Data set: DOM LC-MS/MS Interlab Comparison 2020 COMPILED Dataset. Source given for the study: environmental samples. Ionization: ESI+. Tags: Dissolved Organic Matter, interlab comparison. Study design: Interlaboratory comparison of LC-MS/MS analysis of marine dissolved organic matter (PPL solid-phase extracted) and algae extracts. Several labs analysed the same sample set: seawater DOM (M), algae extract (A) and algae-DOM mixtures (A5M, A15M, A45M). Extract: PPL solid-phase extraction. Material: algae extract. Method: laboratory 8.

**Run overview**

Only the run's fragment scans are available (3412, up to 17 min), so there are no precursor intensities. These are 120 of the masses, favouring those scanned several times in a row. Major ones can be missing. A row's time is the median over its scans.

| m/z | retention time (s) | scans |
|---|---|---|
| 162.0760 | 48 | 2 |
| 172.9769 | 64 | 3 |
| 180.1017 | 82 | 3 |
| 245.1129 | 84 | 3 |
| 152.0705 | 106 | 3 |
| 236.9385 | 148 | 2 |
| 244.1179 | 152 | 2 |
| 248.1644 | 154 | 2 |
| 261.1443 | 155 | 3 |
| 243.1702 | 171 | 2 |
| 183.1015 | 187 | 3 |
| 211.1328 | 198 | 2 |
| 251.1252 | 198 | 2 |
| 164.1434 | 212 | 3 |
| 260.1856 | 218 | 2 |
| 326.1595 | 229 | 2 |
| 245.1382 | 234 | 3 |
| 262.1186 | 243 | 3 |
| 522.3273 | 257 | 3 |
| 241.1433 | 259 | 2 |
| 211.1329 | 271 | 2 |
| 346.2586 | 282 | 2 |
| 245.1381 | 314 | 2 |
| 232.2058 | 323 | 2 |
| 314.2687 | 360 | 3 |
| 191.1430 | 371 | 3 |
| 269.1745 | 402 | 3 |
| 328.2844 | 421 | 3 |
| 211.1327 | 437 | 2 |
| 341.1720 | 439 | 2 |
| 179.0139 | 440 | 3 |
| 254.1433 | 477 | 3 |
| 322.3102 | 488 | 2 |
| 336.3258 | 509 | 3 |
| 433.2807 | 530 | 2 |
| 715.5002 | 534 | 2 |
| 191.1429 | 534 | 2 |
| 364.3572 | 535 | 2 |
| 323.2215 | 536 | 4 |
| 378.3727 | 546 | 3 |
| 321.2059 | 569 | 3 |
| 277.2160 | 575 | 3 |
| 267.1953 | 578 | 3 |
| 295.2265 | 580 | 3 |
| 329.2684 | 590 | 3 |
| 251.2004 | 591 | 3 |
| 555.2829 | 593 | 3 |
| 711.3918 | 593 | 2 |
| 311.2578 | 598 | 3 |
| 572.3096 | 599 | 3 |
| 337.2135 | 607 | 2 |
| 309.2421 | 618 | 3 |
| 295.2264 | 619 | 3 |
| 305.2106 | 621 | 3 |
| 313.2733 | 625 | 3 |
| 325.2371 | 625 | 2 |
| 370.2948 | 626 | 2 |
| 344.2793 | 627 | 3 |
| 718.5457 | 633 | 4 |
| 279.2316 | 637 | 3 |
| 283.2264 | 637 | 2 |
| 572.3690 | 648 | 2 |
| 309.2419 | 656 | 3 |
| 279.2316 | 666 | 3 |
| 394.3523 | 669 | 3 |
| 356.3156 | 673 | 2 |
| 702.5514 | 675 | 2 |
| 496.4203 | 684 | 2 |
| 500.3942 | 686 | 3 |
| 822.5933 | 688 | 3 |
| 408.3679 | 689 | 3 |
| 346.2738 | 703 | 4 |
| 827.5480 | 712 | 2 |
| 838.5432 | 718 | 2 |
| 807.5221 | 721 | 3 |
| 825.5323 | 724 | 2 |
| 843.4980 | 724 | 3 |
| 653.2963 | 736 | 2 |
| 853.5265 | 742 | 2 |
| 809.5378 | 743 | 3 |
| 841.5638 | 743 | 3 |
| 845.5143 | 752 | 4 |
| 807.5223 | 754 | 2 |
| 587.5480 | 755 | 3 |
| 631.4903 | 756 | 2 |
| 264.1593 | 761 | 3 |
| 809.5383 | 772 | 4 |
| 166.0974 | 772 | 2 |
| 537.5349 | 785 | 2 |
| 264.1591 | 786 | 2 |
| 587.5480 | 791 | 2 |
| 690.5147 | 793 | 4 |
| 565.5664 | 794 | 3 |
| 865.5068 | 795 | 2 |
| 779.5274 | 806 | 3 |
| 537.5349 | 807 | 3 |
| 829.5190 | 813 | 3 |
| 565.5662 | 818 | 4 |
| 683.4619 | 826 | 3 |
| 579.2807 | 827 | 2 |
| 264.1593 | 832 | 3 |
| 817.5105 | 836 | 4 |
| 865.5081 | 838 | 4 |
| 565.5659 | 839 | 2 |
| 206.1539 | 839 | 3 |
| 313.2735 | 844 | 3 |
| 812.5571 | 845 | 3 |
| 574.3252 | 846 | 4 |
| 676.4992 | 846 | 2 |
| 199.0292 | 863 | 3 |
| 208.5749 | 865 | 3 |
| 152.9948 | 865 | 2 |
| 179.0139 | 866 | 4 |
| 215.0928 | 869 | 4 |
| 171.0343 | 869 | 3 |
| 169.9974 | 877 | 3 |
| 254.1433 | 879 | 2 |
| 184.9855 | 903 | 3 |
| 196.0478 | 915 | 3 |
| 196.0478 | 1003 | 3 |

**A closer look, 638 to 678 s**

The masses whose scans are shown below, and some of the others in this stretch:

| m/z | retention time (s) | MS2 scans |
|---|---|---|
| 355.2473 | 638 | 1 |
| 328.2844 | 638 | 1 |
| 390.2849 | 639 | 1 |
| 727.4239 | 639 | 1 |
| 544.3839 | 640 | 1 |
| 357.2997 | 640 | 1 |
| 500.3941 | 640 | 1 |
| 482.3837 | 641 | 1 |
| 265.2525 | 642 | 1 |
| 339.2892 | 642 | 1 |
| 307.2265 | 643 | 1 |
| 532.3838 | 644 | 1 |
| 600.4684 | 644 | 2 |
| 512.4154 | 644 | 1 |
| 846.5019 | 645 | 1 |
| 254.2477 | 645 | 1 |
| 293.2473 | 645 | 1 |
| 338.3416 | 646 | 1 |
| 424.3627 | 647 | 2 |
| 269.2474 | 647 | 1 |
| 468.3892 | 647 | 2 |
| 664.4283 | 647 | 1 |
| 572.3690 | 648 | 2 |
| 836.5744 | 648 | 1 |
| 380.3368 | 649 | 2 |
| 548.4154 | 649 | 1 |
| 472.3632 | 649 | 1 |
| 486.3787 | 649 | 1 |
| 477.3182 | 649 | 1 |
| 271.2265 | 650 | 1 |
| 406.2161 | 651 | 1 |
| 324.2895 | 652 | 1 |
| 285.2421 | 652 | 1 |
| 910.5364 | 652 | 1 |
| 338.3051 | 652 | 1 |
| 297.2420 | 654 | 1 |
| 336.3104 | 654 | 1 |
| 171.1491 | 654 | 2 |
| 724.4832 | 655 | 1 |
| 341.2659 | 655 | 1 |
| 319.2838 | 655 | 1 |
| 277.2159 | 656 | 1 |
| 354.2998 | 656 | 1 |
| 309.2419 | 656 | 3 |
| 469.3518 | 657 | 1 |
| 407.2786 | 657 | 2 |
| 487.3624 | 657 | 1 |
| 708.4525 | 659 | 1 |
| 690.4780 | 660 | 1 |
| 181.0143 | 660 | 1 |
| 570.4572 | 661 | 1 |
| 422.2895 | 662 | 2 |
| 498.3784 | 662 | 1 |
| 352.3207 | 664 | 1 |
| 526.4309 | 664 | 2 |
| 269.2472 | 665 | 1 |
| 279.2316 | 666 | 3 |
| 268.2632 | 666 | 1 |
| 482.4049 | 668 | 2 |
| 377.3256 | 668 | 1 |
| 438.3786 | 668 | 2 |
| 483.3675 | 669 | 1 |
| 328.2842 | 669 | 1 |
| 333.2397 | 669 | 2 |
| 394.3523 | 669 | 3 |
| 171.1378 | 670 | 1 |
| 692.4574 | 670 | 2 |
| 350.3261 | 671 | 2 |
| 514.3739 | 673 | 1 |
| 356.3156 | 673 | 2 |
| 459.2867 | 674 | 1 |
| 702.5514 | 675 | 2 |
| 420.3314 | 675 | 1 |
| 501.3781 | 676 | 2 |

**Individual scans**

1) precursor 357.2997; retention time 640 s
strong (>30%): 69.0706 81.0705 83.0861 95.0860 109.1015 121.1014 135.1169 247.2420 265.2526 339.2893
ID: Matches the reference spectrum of MG 18:1: C21H40O4, ion [M+H]+. Compound class: monoacylglycerol.
Annotated peaks:
- 69.0706 = C5H9+
- 81.0705 = C6H9+
- 83.0861 = C6H11+
- 95.0860 = C7H11+
- 109.1015 = C8H13+
- 121.1014 = C9H13+
- 135.1169 = C10H15+
- 247.2420 = C18H31+
- 265.2526 = C18H33O+
- 339.2893 = C21H39O3+

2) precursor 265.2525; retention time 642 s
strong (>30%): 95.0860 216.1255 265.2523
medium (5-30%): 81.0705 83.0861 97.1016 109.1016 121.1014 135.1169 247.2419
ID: Composition C18H33O+; not identified further. Likely class: Fatty Acyls.
Annotated peaks:
- 81.0705 = C6H9+
- 83.0861 = C6H11+
- 95.0860 = C7H11+
- 97.1016 = C7H13+
- 109.1016 = C8H13+
- 121.1014 = C9H13+
- 135.1169 = C10H15+
- 247.2419 = C18H31+
- 265.2523 = C18H33O+ (precursor)

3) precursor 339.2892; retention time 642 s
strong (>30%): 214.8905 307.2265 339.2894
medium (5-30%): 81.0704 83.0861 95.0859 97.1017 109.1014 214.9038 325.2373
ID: Elutes with scan 1, and the two masses fit one molecule, C21H40O4, as [M+H]+ there and [M+H-H2O]+ here. The ion is then C21H39O3+.
Annotated peaks:
- 81.0704 = C6H9+
- 83.0861 = C6H11+
- 95.0859 = C7H11+
- 97.1017 = C7H13+
- 109.1014 = C8H13+
- 339.2894 = C21H39O3+ (precursor)

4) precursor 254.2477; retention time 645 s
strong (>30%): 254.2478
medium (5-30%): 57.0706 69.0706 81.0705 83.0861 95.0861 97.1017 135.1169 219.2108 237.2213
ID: C16H32NO+; most likely C16H31NO as [M+H]+. No structure assigned. Likely class: Fatty Acyls.
Annotated peaks:
- 57.0706 = C4H9+
- 69.0706 = C5H9+
- 81.0705 = C6H9+
- 83.0861 = C6H11+
- 95.0861 = C7H11+
- 97.1017 = C7H13+
- 135.1169 = C10H15+
- 219.2108 = C16H27+
- 237.2213 = C16H29O+
- 254.2478 = C16H32NO+ (precursor)

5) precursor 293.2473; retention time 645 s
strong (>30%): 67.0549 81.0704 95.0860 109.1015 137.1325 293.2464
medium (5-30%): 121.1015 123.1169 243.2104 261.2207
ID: A weak lead: FA 18:3 methyl ester, C19H32O2, [M+H]+.
Annotated peaks:
- 67.0549 = C5H7+
- 81.0704 = C6H9+
- 95.0860 = C7H11+
- 109.1015 = C8H13+
- 121.1015 = C9H13+
- 123.1169 = C9H15+
- 137.1325 = C10H17+
- 243.2104 = C18H27+
- 261.2207 = C18H29O+
- 293.2464 = C19H33O2+ (precursor)

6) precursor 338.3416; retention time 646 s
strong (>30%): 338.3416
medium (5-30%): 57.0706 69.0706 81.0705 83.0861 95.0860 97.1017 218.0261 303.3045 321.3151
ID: [M+H]+ of FA 22:1 amide, C22H43NO.
Annotated peaks:
- 57.0706 = C4H9+
- 69.0706 = C5H9+
- 81.0705 = C6H9+
- 83.0861 = C6H11+
- 95.0860 = C7H11+
- 97.1017 = C7H13+
- 303.3045 = C22H39+
- 321.3151 = C22H41O+
- 338.3416 = C22H44NO+ (precursor)

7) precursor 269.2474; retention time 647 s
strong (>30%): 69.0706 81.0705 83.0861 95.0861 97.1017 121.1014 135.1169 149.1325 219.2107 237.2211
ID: Composition C17H33O2+; not identified further. Likely class: Fatty Acyls.
Candidates for C17H34O3 [M+H-H2O]+, with the chance of each:
- 0.07 methyl 7-hydroxyhexadecanoate, CCCCCCCCCC(O)CCCCCC(=O)OC
- 0.07 methyl 10-hydroxyhexadecanoate, CCCCCCC(O)CCCCCCCCC(=O)OC
- 0.06 methyl 8-hydroxyhexadecanoate, CCCCCCCCC(O)CCCCCCC(=O)OC
- 0.05 methyl 6-hydroxyhexadecanoate, CCCCCCCCCCC(O)CCCCC(=O)OC
- 0.03 methyl 9-hydroxyhexadecanoate, CCCCCCCC(O)CCCCCCCC(=O)OC
- 0.72 not listed
Annotated peaks:
- 69.0706 = C5H9+
- 81.0705 = C6H9+
- 83.0861 = C6H11+
- 95.0861 = C7H11+
- 97.1017 = C7H13+
- 121.1014 = C9H13+
- 135.1169 = C10H15+
- 219.2107 = C16H27+
- 237.2211 = C16H29O+

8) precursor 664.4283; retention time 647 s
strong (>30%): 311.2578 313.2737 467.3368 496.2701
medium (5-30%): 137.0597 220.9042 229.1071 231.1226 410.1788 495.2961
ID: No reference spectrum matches. Formula: undetermined.

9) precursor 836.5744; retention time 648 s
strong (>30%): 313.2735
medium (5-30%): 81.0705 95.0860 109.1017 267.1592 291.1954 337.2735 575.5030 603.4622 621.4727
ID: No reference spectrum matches. Formula: undetermined. Fragments with one fitting formula: 109.1017 C8H13+, 95.0860 C7H11+.

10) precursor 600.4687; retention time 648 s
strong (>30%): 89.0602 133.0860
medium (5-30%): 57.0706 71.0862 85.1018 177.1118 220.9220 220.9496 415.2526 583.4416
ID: [M+NH4]+ of C30H62O10; probably Polidocanol, CCCCCCCCCCCCOCCOCCOCCOCCOCCOCCOCCOCCOCCO or a near isomer.
Annotated peaks:
- 57.0706 = C4H9+
- 71.0862 = C5H11+
- 85.1018 = C6H13+
- 89.0602 = C4H9O2+
- 133.0860 = C6H13O3+
- 177.1118 = C8H17O4+
- 583.4416 = C30H63O10+

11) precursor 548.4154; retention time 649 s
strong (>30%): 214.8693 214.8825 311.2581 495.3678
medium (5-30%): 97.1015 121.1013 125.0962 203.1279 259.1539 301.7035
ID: C29H58NO8+; most likely C29H54O8 as [M+NH4]+. No structure assigned. This scan alone may not settle the call.
Annotated peaks:
- 97.1015 = C7H13+
- 121.1013 = C9H13+
- 125.0962 = C8H13O+
- 203.1279 = C10H19O4+
- 259.1539 = C13H23O5+
- 311.2581 = C19H35O3+
- 495.3678 = C29H51O6+

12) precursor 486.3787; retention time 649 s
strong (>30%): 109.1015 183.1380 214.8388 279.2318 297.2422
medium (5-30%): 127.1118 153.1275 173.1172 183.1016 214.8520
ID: C27H52NO6+; most likely C27H48O6 as [M+NH4]+. No structure assigned.
Annotated peaks:
- 109.1015 = C8H13+
- 127.1118 = C8H15O+
- 153.1275 = C10H17O+
- 173.1172 = C9H17O3+
- 183.1016 = C10H15O3+
- 183.1380 = C11H19O2+
- 279.2318 = C18H31O2+
- 297.2422 = C18H33O3+

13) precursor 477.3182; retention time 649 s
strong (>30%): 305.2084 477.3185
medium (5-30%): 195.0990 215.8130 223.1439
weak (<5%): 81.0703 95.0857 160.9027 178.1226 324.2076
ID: C26H46NaO6+; most likely C26H46O6 as [M+Na]+. No structure assigned.
Annotated peaks:
- 81.0703 = C6H9+
- 195.0990 = C9H16NaO3+
- 305.2084 = C17H30NaO3+
- 477.3185 = C26H46NaO6+ (precursor)

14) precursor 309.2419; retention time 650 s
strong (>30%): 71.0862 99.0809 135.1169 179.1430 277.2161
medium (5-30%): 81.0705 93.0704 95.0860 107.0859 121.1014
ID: Composition C19H33O3+; not identified further. Likely class: Fatty Acyls.
Annotated peaks:
- 71.0862 = C5H11+
- 81.0705 = C6H9+
- 93.0704 = C7H9+
- 95.0860 = C7H11+
- 99.0809 = C6H11O+
- 107.0859 = C8H11+
- 121.1014 = C9H13+
- 135.1169 = C10H15+
- 179.1430 = C12H19O+
- 277.2161 = C18H29O2+

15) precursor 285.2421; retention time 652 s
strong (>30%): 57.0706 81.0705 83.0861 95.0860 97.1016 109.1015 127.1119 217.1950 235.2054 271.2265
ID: C17H33O3+; most likely C17H32O3 as [M+H]+. No structure assigned.
Candidates for C17H32O3 [M+H]+, with the chance of each:
- 0.10 methyl 12-oxohexadecanoate, CCCCC(=O)CCCCCCCCCCC(=O)OC
- 0.03 methyl 11-oxohexadecanoate, CCCCCC(=O)CCCCCCCCCC(=O)OC
- 0.87 not listed
Annotated peaks:
- 57.0706 = C4H9+
- 81.0705 = C6H9+
- 83.0861 = C6H11+
- 95.0860 = C7H11+
- 97.1016 = C7H13+
- 109.1015 = C8H13+
- 127.1119 = C8H15O+
- 217.1950 = C16H25+
- 235.2054 = C16H27O+
- 271.2265 = C16H31O3+

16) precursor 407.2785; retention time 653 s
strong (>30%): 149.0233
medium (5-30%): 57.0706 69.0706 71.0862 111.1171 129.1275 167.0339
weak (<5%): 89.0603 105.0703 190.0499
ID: C24H39O5+; most likely C24H38O5 as [M+H]+. No structure assigned.
Annotated peaks:
- 57.0706 = C4H9+
- 69.0706 = C5H9+
- 71.0862 = C5H11+
- 111.1171 = C8H15+
- 129.1275 = C8H17O+
- 149.0233 = C8H5O3+
- 167.0339 = C8H7O4+

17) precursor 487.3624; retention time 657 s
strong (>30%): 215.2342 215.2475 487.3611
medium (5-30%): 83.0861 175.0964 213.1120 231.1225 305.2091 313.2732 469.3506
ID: Tentative composition C27H51O7+. This ion alone may not settle the call.

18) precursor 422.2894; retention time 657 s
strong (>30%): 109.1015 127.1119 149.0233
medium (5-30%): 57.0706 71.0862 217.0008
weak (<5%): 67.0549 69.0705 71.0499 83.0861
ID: Composition C24H40NO5+; not identified further.
Annotated peaks:
- 57.0706 = C4H9+
- 71.0862 = C5H11+
- 109.1015 = C8H13+
- 127.1119 = C8H15O+
- 149.0233 = C8H5O3+

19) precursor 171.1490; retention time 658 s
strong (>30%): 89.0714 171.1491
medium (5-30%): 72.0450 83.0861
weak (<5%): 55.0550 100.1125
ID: C9H19N2O+; most likely C9H18N2O as [M+H]+. No structure assigned.
Candidates for C9H18N2O [M+H]+, with the chance of each:
- 0.28 3-Cyclohexyl-1,1-dimethylurea, CN(C)C(=O)NC1CCCCC1
- 0.72 not listed
Annotated peaks:
- 72.0450 = C3H6NO+
- 83.0861 = C6H11+
- 89.0714 = C3H9N2O+
- 171.1491 = C9H19N2O+ (precursor)

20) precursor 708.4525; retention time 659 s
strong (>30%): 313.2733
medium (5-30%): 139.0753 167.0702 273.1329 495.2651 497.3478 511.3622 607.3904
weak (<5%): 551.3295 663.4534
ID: C35H66NO13+; most likely C35H62O13 as [M+NH4]+. No structure assigned.
Annotated peaks:
- 139.0753 = C8H11O2+
- 167.0702 = C9H11O3+
- 273.1329 = C13H21O6+
- 313.2733 = C19H37O3+
- 497.3478 = C28H49O7+
- 511.3622 = C29H51O7+

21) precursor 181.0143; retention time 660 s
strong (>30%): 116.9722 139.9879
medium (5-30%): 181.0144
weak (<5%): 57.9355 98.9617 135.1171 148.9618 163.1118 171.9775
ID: Likely inorganic or metal-containing ion.

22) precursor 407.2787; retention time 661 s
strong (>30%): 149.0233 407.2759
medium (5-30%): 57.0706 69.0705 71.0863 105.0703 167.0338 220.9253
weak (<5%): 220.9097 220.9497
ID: C24H39O5+; most likely C24H38O5 as [M+H]+. No structure assigned. Likely class: Benzene and substituted derivatives.
Annotated peaks:
- 57.0706 = C4H9+
- 69.0705 = C5H9+
- 71.0863 = C5H11+
- 105.0703 = C8H9+
- 149.0233 = C8H5O3+
- 167.0338 = C8H7O4+
- 407.2759 = C24H39O5+ (precursor)

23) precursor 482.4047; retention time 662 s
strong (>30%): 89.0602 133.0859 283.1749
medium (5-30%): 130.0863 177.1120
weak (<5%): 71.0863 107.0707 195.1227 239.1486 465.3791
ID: C25H56NO7+; most likely C25H52O7 as [M+NH4]+. No structure assigned. Likely class: Organooxygen compounds.
Candidates for C25H52O7 [M+NH4]+, with the chance of each:
- 0.28 CCCCCCCCCCCCCOCCOCCOCCOCCOCCOCCO
- 0.06 CCCCCCCCCCCC(C)OCCOCCOCCOCCOCCOCCO (in silico)
- 0.66 not listed
Annotated peaks:
- 195.1227 = C8H19O5+
- 239.1486 = C10H23O6+
- 283.1749 = C12H27O7+

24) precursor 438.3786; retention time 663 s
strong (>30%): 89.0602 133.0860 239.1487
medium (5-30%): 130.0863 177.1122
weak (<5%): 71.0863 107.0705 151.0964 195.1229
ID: C23H52NO6+; most likely C23H48O6 as [M+NH4]+. No structure assigned. Likely class: Organooxygen compounds.
Candidates for C23H48O6 [M+NH4]+, with the chance of each:
- 0.20 2-[2-[2-[2-(2-tridecoxyethoxy)ethoxy]ethoxy]ethoxy]ethanol, CCCCCCCCCCCCCOCCOCCOCCOCCOCCO
- 0.11 CCCCCCCCCCCC(C)OCCOCCOCCOCCOCCO (in silico)
- 0.69 not listed
Annotated peaks:
- 151.0964 = C6H15O4+
- 195.1229 = C8H19O5+
- 239.1487 = C10H23O6+

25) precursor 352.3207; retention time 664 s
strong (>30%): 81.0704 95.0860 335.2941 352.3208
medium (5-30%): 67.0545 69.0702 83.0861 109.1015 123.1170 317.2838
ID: A weak lead: FA 22:3, C22H38O2, [M+NH4]+.
Annotated peaks:
- 67.0545 = C5H7+
- 69.0702 = C5H9+
- 81.0704 = C6H9+
- 83.0861 = C6H11+
- 95.0860 = C7H11+
- 109.1015 = C8H13+
- 123.1170 = C9H15+
- 317.2838 = C22H37O+
- 335.2941 = C22H39O2+
- 352.3208 = C22H42NO2+ (precursor)

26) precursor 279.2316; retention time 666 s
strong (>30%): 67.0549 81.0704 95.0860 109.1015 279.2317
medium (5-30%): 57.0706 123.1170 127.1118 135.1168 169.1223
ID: Composition C18H31O2+; not identified further. Likely class: Fatty Acyls. May be an in-source fragment.
Annotated peaks:
- 57.0706 = C4H9+
- 67.0549 = C5H7+
- 81.0704 = C6H9+
- 95.0860 = C7H11+
- 109.1015 = C8H13+
- 123.1170 = C9H15+
- 127.1118 = C8H15O+
- 135.1168 = C10H15+
- 169.1223 = C10H17O2+
- 279.2317 = C18H31O2+ (precursor)

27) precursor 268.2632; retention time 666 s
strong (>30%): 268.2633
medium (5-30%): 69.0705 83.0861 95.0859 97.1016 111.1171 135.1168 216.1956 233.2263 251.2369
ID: Composition C17H34NO+; not identified further.
Annotated peaks:
- 69.0705 = C5H9+
- 83.0861 = C6H11+
- 95.0859 = C7H11+
- 97.1016 = C7H13+
- 111.1171 = C8H15+
- 135.1168 = C10H15+
- 233.2263 = C17H29+
- 251.2369 = C17H31O+
- 268.2633 = C17H34NO+ (precursor)

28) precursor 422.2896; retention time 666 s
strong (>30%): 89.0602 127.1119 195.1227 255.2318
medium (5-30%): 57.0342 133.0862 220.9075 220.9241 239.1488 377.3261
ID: Tentative composition C24H40NO5+. This scan alone may not settle the call.
Annotated peaks:
- 57.0342 = C3H5O+
- 127.1119 = C8H15O+
- 195.1227 = C8H19O5+
- 255.2318 = C16H31O2+

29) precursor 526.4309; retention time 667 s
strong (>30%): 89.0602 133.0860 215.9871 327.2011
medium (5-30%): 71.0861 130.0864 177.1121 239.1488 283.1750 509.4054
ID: C27H60NO8+; most likely C27H56O8 as [M+NH4]+. No structure assigned. Likely class: Organooxygen compounds.
Candidates for C27H56O8 [M+NH4]+, with the chance of each:
- 0.19 CCCCCCCCCCCCCOCCOCCOCCOCCOCCOCCOCCO
- 0.10 CCCCCCCCCCCC(C)OCCOCCOCCOCCOCCOCCOCCO (in silico)
- 0.71 not listed
Annotated peaks:
- 71.0861 = C5H11+
- 239.1488 = C10H23O6+
- 283.1750 = C12H27O7+
- 327.2011 = C14H31O8+
- 509.4054 = C27H57O8+

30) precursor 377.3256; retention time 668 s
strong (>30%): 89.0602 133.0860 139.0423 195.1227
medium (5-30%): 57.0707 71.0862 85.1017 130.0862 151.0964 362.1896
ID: C21H45O5+; most likely C21H44O5 as [M+H]+. No structure assigned.
Candidates for C21H44O5 [M+H]+, with the chance of each:
- 0.36 2-[2-[2-(2-tridecoxyethoxy)ethoxy]ethoxy]ethanol, CCCCCCCCCCCCCOCCOCCOCCOCCO
- 0.64 not listed
Annotated peaks:
- 57.0707 = C4H9+
- 71.0862 = C5H11+
- 85.1017 = C6H13+
- 151.0964 = C6H15O4+
- 195.1227 = C8H19O5+

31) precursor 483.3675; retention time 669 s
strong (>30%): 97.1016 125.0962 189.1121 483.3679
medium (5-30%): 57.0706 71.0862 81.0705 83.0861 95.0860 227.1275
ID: Composition C28H51O6+; not identified further. This ion alone may not settle the call.
Annotated peaks:
- 57.0706 = C4H9+
- 71.0862 = C5H11+
- 81.0705 = C6H9+
- 83.0861 = C6H11+
- 95.0860 = C7H11+
- 97.1016 = C7H13+
- 125.0962 = C8H13O+
- 189.1121 = C9H17O4+
- 227.1275 = C12H19O4+
- 483.3679 = C28H51O6+ (precursor)

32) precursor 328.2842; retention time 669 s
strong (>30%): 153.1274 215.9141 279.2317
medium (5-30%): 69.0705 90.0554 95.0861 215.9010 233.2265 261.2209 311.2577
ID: Composition C19H38NO3+; not identified further.
Annotated peaks:
- 69.0705 = C5H9+
- 95.0861 = C7H11+
- 153.1274 = C10H17O+
- 233.2265 = C17H29+
- 261.2209 = C18H29O+
- 279.2317 = C18H31O2+
- 311.2577 = C19H35O3+

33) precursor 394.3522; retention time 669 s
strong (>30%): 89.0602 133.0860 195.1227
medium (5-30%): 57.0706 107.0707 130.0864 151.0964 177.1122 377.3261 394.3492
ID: Appears at about the same time as scan 30, and the two masses fit one molecule, C21H44O5, as [M+H]+ there and [M+NH4]+ here. That would make the ion C21H48NO5+.
Annotated peaks:
- 57.0706 = C4H9+
- 107.0707 = C4H11O3+
- 151.0964 = C6H15O4+
- 195.1227 = C8H19O5+
- 377.3261 = C21H45O5+
- 394.3492 = C21H48NO5+ (precursor)

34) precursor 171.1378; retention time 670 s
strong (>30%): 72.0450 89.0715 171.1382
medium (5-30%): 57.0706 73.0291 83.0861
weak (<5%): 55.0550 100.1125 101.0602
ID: C10H19O2+; most likely C10H18O2 as [M+H]+. No structure assigned.

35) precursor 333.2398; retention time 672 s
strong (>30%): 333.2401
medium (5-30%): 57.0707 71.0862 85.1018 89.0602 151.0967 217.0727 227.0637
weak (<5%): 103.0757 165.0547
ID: Composition C19H34NaO3+; not identified further. This ion alone may not settle the call.
Annotated peaks:
- 57.0707 = C4H9+
- 71.0862 = C5H11+
- 85.1018 = C6H13+
- 103.0757 = C5H11O2+
- 333.2401 = C19H34NaO3+ (precursor)

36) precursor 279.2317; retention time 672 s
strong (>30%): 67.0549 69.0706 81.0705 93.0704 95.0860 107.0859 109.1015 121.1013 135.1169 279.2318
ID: Composition C18H31O2+; not identified further. Likely class: Fatty Acyls. May be an in-source fragment.
Annotated peaks:
- 67.0549 = C5H7+
- 69.0706 = C5H9+
- 81.0705 = C6H9+
- 93.0704 = C7H9+
- 95.0860 = C7H11+
- 107.0859 = C8H11+
- 109.1015 = C8H13+
- 121.1013 = C9H13+
- 135.1169 = C10H15+
- 279.2318 = C18H31O2+ (precursor)

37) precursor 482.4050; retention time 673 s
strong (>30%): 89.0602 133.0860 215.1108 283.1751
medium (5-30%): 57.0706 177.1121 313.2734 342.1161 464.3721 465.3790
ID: C25H56NO7+; most likely C25H52O7 as [M+NH4]+. No structure assigned.
Candidates for C25H52O7 [M+NH4]+, with the chance of each:
- 0.13 CCCCCCCCCCCCCOCCOCCOCCOCCOCCOCCO
- 0.07 CCCCCCCCCCCC(C)OCCOCCOCCOCCOCCOCCO (in silico)
- 0.80 not listed
Annotated peaks:
- 57.0706 = C4H9+
- 283.1751 = C12H27O7+
- 465.3790 = C25H53O7+

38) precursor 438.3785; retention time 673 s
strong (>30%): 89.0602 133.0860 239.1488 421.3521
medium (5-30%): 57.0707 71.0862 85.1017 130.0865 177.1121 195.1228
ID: C23H52NO6+; most likely C23H48O6 as [M+NH4]+. No structure assigned. Likely class: Organooxygen compounds.
Annotated peaks:
- 57.0707 = C4H9+
- 71.0862 = C5H11+
- 85.1017 = C6H13+
- 195.1228 = C8H19O5+
- 239.1488 = C10H23O6+
- 421.3521 = C23H49O6+

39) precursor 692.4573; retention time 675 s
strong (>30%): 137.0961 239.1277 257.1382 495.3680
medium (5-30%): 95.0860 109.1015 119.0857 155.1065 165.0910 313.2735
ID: C35H66NO12+; most likely C35H62O12 as [M+NH4]+. No structure assigned.
Annotated peaks:
- 95.0860 = C7H11+
- 109.1015 = C8H13+
- 119.0857 = C9H11+
- 137.0961 = C9H13O+
- 155.1065 = C9H15O2+
- 165.0910 = C10H13O2+
- 239.1277 = C13H19O4+
- 257.1382 = C13H21O5+
- 313.2735 = C19H37O3+
- 495.3680 = C29H51O6+

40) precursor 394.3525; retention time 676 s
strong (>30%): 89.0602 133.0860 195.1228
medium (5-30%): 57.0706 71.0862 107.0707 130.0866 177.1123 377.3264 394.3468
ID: Comes out with scan 30, and together they fit one molecule, C21H44O5, as [M+H]+ there and [M+NH4]+ here. So this ion is probably C21H48NO5+.
Candidates for C21H44O5 [M+NH4]+, with the chance of each:
- 0.13 2-[2-[2-(2-tridecoxyethoxy)ethoxy]ethoxy]ethanol, CCCCCCCCCCCCCOCCOCCOCCOCCO
- 0.06 2-[2-[2-(2-tridecan-7-yloxyethoxy)ethoxy]ethoxy]ethanol, CCCCCCC(CCCCCC)OCCOCCOCCOCCO
- 0.04 CCCCCCCCCCCC(C)OCCOCCOCCOCCO (in silico)
- 0.77 not listed
Annotated peaks:
- 57.0706 = C4H9+
- 71.0862 = C5H11+
- 107.0707 = C4H11O3+
- 195.1228 = C8H19O5+
- 377.3264 = C21H45O5+

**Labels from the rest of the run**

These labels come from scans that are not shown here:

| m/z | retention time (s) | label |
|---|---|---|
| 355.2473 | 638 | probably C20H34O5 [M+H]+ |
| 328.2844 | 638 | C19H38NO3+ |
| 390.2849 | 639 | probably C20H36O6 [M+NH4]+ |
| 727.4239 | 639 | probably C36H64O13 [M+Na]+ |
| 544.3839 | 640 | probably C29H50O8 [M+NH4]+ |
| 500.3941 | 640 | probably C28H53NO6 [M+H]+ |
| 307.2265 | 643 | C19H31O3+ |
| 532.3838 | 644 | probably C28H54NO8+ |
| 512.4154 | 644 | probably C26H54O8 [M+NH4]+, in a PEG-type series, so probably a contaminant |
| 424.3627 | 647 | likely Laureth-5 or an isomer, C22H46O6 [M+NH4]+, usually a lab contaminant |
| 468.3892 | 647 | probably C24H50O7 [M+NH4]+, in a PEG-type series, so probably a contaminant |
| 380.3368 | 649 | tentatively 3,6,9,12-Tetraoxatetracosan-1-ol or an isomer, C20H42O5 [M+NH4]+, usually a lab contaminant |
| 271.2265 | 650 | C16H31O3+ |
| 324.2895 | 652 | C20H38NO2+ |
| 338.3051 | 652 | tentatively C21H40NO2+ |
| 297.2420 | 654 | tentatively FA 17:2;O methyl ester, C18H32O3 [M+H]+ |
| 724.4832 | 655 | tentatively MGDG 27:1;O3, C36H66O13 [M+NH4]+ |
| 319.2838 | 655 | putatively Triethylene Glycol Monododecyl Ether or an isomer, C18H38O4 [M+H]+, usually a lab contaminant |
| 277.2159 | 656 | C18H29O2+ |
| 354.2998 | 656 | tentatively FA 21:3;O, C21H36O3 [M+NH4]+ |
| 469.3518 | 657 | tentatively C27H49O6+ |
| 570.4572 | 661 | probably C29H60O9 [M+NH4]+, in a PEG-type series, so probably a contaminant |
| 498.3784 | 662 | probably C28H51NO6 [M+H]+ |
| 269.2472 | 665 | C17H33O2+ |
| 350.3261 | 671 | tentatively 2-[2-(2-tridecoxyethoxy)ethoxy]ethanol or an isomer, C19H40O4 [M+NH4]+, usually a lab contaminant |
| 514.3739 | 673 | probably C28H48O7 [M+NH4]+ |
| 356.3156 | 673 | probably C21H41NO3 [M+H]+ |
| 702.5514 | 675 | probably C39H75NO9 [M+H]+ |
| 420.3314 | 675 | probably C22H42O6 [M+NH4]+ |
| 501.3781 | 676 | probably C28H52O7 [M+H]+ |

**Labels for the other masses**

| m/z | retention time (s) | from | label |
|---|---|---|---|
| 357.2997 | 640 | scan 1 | putatively MG 18:1, C21H40O4 [M+H]+ |
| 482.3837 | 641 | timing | probably [M+H-H2O]+ of the molecule that gives 500.3941 (C28H53NO6) |
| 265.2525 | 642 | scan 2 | C18H33O+ |
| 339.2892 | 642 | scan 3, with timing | probably [M+H-H2O]+ of the molecule that gives 357.2997 (putatively MG 18:1) |
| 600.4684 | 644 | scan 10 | likely Polidocanol or an isomer, C30H62O10 [M+NH4]+, usually a lab contaminant |
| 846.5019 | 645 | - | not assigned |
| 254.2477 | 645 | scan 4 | probably C16H31NO [M+H]+ |
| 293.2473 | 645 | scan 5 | tentatively FA 18:3 methyl ester, C19H32O2 [M+H]+ |
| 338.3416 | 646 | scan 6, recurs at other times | FA 22:1 amide, C22H43NO [M+H]+, usually a lab contaminant (perhaps background, or a peak's tail) |
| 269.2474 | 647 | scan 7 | C17H33O2+ |
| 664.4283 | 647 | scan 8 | not assigned |
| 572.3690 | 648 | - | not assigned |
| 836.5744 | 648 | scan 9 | not assigned |
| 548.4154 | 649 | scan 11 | probably C29H54O8 [M+NH4]+ |
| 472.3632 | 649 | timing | probably [M+NH4]+ of the molecule that gives 477.3182 (C26H46O6) |
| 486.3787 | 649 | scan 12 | probably C27H48O6 [M+NH4]+ |
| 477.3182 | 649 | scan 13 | probably C26H46O6 [M+Na]+ |
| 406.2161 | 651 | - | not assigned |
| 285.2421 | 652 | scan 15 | probably C17H32O3 [M+H]+ |
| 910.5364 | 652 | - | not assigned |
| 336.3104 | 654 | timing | probably [M+NH4]+ of the molecule that gives 319.2838 (putatively Triethylene Glycol Monododecyl Ether or an isomer), usually a lab contaminant |
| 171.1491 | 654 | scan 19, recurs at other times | probably C9H18N2O [M+H]+ (perhaps background, or a peak's tail) |
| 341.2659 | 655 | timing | probably [M+Na]+ of the molecule that gives 319.2838 (putatively Triethylene Glycol Monododecyl Ether or an isomer), usually a lab contaminant |
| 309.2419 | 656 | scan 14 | C19H33O3+ |
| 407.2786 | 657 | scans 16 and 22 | probably C24H38O5 [M+H]+ |
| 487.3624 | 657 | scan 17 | tentatively C27H51O7+ |
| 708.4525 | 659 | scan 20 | probably C35H62O13 [M+NH4]+ |
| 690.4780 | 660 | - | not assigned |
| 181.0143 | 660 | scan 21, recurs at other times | probably an inorganic or metal-containing ion (perhaps background, or a peak's tail) |
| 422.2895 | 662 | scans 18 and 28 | C24H40NO5+ |
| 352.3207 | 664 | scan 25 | tentatively FA 22:3, C22H38O2 [M+NH4]+ |
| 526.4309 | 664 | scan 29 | probably C27H56O8 [M+NH4]+, in a PEG-type series, so probably a contaminant |
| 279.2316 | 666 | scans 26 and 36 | C18H31O2+ |
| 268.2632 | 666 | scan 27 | C17H34NO+ |
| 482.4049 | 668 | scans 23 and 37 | probably C25H52O7 [M+NH4]+, in a PEG-type series, so probably a contaminant |
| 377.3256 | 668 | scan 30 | probably C21H44O5 [M+H]+ |
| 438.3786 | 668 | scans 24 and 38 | probably C23H48O6 [M+NH4]+, in a PEG-type series, so probably a contaminant |
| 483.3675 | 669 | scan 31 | probably C28H51O6+ |
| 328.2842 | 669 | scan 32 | C19H38NO3+ |
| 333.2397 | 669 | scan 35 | probably C19H34NaO3+ |
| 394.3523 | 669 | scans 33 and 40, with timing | probably [M+NH4]+ of the molecule that gives 377.3256 (C21H44O5) |
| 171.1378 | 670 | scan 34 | probably C10H18O2 [M+H]+ |
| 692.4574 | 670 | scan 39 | probably C35H62O12 [M+NH4]+ |
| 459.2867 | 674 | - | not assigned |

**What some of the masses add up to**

- At 640 s, 2 masses probably come from one molecule, putatively MG 18:1 (C21H40O4): 357.2997 [M+H]+ and 339.2892 [M+H-H2O]+.
- At 640 s, 2 masses probably come from one molecule, C28H53NO6: 500.3941 [M+H]+ and 482.3837 [M+H-H2O]+.
- At 649 s, 2 masses probably come from one molecule, C26H46O6: 477.3182 [M+Na]+ and 472.3632 [M+NH4]+.
- At 655 s, 3 masses probably come from one molecule, putatively Triethylene Glycol Monododecyl Ether or an isomer (C18H38O4), usually a lab contaminant: 319.2838 [M+H]+, 341.2659 [M+Na]+ and 336.3104 [M+NH4]+.
- At 668 s, 2 masses probably come from one molecule, C21H44O5: 377.3256 [M+H]+ and 394.3523 [M+NH4]+.